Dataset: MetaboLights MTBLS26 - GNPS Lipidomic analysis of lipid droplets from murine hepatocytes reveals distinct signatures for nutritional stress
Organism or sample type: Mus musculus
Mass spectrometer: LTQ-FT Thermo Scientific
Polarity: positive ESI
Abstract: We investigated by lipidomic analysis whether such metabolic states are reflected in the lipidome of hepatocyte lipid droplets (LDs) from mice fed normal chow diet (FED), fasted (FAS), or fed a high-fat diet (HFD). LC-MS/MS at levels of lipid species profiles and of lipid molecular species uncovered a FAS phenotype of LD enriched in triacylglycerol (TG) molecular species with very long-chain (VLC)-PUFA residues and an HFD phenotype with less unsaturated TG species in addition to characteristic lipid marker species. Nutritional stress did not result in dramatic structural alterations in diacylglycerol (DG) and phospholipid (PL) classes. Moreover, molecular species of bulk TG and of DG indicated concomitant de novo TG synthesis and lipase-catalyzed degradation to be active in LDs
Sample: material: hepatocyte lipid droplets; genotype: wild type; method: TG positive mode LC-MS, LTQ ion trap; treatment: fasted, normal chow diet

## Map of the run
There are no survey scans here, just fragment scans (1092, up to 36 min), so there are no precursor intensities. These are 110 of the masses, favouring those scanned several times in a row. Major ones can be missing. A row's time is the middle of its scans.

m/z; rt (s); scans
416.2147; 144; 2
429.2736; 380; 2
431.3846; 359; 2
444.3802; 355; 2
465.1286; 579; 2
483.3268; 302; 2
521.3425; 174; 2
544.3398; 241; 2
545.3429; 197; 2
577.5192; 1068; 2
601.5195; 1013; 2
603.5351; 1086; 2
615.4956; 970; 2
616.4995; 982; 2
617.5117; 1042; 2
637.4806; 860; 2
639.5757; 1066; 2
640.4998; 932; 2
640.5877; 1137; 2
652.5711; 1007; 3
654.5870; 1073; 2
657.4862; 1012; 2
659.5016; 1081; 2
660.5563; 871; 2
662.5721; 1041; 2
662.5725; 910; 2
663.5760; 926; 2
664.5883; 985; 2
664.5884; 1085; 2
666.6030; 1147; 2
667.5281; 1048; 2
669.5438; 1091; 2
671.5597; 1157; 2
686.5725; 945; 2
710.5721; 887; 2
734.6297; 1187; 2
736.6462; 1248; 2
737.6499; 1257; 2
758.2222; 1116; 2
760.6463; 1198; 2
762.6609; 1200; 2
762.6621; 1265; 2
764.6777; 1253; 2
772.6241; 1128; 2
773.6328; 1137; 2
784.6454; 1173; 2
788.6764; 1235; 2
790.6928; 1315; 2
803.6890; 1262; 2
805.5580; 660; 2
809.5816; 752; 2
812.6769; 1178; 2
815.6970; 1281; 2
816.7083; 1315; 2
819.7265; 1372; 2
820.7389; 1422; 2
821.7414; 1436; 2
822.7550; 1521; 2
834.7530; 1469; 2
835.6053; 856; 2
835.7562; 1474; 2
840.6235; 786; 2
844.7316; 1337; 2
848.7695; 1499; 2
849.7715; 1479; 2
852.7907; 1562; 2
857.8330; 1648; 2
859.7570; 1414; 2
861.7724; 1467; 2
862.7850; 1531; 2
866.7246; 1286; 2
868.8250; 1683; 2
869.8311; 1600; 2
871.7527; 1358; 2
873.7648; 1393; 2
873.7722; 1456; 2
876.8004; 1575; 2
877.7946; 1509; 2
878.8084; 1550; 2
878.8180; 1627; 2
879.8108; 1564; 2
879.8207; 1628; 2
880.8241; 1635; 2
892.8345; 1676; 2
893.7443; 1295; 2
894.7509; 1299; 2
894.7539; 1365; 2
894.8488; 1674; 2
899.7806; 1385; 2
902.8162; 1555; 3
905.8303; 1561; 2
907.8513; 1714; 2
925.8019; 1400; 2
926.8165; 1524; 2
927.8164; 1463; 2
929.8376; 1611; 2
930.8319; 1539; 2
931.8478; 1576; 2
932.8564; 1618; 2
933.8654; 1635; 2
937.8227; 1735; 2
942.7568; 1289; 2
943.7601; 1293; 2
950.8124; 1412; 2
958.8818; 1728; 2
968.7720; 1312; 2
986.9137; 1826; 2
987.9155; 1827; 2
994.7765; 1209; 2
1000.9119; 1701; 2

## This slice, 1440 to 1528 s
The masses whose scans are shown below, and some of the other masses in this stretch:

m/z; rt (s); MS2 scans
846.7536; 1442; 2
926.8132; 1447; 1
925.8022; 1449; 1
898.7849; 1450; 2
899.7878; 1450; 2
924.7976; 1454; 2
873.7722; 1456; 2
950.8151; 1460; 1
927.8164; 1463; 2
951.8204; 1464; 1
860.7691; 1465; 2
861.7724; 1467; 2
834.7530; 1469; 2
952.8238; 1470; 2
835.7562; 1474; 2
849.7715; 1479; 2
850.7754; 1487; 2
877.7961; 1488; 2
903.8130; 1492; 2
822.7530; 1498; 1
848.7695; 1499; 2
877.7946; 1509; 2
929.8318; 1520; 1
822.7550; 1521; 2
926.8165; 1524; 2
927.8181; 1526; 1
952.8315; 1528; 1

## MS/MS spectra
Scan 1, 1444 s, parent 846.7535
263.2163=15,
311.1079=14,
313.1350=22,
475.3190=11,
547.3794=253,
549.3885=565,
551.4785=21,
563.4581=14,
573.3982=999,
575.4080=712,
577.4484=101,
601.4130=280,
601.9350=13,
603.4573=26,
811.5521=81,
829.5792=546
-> Best ion formula, uncertain: C53H100NO6+. Much of the strong signal is not assigned to this ion.

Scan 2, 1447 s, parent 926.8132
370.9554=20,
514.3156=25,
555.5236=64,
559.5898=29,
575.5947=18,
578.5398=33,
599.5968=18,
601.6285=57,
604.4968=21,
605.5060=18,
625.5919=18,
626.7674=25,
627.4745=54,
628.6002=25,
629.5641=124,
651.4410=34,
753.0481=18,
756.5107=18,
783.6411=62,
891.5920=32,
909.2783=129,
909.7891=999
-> Best ion formula, uncertain: C59H108NO6+.
Annotated peaks:
- 601.6285 C42H81O+
- 909.7891 C59H105O6+ (loss of NH3)

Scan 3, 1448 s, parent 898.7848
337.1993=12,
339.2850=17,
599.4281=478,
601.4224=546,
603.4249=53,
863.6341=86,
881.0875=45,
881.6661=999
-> Best ion formula, uncertain: C57H104NO6+. Much of the strong signal is not assigned to this ion.

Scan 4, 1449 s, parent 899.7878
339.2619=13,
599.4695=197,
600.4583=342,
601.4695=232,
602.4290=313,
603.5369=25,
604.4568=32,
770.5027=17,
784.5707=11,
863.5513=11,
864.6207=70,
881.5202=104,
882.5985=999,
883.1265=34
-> Best ion formula, uncertain: C57H104NO6+. The selected precursor is its M+1 isotope peak.

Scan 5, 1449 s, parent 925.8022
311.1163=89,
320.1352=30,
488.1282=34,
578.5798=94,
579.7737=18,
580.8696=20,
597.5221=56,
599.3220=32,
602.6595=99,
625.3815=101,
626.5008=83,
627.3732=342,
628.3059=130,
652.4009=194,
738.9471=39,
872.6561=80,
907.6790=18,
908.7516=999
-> Best ion formula, uncertain: C59H106NO6+. The selected precursor is its M+1 isotope peak.

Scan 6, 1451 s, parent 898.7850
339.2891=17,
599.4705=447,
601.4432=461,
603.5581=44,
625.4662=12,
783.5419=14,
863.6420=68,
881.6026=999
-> Best ion formula, uncertain: C57H104NO6+. A better scan would help confirm this. Much of the strong signal is not assigned to this ion.

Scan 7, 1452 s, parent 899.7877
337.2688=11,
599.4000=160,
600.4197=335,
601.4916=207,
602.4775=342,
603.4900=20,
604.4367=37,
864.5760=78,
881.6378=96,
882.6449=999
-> Best ion formula, uncertain: C57H104NO6+. The selected precursor is its M+1 isotope peak.

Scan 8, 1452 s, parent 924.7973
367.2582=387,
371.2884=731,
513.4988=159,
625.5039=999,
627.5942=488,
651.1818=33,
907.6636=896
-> Best ion formula, uncertain: C59H106NO6+. Much of the strong signal is not assigned to this ion.

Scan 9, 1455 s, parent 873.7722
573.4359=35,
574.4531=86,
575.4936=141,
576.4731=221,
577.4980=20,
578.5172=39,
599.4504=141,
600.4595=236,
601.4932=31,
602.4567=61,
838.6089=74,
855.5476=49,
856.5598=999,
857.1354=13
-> Best ion formula, uncertain: C55H102NO6+. The selected precursor is its M+1 isotope peak.

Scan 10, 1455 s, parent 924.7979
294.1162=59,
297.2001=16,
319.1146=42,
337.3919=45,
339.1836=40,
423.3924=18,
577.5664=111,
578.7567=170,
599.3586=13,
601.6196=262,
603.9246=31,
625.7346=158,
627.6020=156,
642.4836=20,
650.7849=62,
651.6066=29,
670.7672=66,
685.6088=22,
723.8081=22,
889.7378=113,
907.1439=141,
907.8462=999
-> Best ion formula, uncertain: C59H106NO6+. A better scan would help confirm this. Much of the strong signal is not assigned to this ion.

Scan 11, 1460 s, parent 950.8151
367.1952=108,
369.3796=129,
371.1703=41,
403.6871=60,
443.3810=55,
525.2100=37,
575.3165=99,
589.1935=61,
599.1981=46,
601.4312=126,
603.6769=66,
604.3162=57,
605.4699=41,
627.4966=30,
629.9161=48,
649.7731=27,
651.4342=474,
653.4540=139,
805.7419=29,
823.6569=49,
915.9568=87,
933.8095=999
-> Best ion formula, uncertain: C61H108NO6+. A better scan would help confirm this.
Annotated peaks:
- 603.6769 C43H87+

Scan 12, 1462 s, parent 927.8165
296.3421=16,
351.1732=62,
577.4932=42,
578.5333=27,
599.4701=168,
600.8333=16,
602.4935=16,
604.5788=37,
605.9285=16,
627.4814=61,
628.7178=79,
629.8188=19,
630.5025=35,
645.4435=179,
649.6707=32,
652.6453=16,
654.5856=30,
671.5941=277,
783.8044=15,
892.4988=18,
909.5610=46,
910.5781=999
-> Best ion formula, uncertain: C59H108NO6+. The selected precursor is its M+1 isotope peak.

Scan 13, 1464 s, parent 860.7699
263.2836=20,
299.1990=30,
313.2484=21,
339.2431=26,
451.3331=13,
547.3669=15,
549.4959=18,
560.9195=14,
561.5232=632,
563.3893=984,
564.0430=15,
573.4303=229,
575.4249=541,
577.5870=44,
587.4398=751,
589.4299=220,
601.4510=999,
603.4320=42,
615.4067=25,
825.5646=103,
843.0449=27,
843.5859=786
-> Best ion formula, uncertain: C54H102NO6+. A better scan would help confirm this. Much of the strong signal is not assigned to this ion.

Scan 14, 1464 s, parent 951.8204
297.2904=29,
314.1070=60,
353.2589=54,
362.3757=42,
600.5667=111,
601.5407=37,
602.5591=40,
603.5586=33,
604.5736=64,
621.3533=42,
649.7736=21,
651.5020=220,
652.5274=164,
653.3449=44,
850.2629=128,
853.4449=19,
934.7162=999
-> Best ion formula, uncertain: C61H108NO6+. The selected precursor is its M+1 isotope peak.

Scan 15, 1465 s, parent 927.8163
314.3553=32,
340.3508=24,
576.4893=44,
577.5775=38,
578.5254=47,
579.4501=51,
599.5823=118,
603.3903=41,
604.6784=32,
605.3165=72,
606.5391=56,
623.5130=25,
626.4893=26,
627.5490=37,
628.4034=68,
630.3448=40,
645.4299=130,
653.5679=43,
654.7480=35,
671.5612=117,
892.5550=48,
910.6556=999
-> Best ion formula, uncertain: C59H108NO6+. The selected precursor is its M+1 isotope peak.

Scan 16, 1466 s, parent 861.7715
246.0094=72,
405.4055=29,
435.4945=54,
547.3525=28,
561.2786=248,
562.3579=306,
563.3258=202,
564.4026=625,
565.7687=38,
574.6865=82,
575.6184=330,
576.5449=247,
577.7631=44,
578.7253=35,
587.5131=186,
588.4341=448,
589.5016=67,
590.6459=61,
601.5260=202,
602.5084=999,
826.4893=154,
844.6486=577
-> Best ion formula, uncertain: C54H102NO6+. The selected precursor is its M+1 isotope peak.

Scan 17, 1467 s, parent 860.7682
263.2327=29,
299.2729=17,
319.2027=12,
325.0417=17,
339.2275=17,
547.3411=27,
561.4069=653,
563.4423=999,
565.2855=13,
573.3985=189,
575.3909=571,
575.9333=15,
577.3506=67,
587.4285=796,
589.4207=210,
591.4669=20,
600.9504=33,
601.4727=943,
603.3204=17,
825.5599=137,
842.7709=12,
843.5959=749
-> Best ion formula, uncertain: C54H102NO6+. A better scan would help confirm this. Much of the strong signal is not assigned to this ion.

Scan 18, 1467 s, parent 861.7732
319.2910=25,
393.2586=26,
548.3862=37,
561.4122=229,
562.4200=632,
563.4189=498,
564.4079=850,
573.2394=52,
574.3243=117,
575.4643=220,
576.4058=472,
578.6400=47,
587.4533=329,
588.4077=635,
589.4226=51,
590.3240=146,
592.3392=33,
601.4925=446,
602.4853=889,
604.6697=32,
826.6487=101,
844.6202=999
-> Best ion formula, uncertain: C54H102NO6+. The selected precursor is its M+1 isotope peak.

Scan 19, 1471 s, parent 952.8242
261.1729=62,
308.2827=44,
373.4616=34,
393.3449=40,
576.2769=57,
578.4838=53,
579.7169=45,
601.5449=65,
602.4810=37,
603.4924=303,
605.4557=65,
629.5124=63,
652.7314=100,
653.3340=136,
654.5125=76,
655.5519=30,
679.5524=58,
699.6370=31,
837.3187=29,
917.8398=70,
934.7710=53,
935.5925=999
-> Best ion formula, uncertain: C61H110NO6+. A better scan would help confirm this. Much of the strong signal is not assigned to this ion.

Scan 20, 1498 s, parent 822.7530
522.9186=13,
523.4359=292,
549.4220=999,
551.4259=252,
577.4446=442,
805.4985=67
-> Best ion formula, uncertain: C51H100NO6+. A better scan would help confirm this. Much of the strong signal is not assigned to this ion.

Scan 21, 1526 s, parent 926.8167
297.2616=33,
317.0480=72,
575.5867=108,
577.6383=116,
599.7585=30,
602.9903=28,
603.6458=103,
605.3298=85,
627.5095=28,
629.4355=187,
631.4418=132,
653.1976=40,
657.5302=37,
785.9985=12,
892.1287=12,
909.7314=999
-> Best ion formula, uncertain: C59H108NO6+. Much of the strong signal is not assigned to this ion.

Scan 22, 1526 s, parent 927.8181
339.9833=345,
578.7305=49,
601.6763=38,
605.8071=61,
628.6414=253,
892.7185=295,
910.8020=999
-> Best ion formula, uncertain: C59H108NO6+. The selected precursor is its M+1 isotope peak.

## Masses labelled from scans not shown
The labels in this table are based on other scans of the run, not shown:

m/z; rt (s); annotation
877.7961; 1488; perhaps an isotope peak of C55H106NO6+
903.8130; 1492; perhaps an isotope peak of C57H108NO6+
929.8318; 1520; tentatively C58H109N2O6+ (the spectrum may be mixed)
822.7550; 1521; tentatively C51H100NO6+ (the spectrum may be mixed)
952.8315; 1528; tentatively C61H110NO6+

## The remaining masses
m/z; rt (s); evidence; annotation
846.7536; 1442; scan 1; tentatively C53H100NO6+ (the spectrum may be mixed)
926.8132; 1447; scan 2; tentatively C59H108NO6+
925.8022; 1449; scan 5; perhaps an isotope peak of C59H106NO6+
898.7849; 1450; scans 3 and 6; tentatively C57H104NO6+ (the spectrum may be mixed)
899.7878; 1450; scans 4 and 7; perhaps an isotope peak of C57H104NO6+
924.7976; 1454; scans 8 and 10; tentatively C59H106NO6+ (the spectrum may be mixed)
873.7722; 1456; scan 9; perhaps an isotope peak of C55H102NO6+
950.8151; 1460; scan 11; tentatively C61H108NO6+
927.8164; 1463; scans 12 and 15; perhaps an isotope peak of C59H108NO6+
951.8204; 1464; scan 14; perhaps an isotope peak of C61H108NO6+
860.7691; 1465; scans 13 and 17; tentatively C54H102NO6+ (the spectrum may be mixed)
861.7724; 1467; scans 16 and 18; perhaps an isotope peak of C54H102NO6+
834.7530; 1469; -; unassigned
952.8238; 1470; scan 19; tentatively C61H110NO6+ (the spectrum may be mixed)
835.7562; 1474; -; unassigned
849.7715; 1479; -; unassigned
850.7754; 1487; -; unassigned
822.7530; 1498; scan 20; tentatively C51H100NO6+ (the spectrum may be mixed)
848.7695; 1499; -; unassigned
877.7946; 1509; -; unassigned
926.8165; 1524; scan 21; tentatively C59H108NO6+ (the spectrum may be mixed)
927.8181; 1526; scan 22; perhaps an isotope peak of C59H108NO6+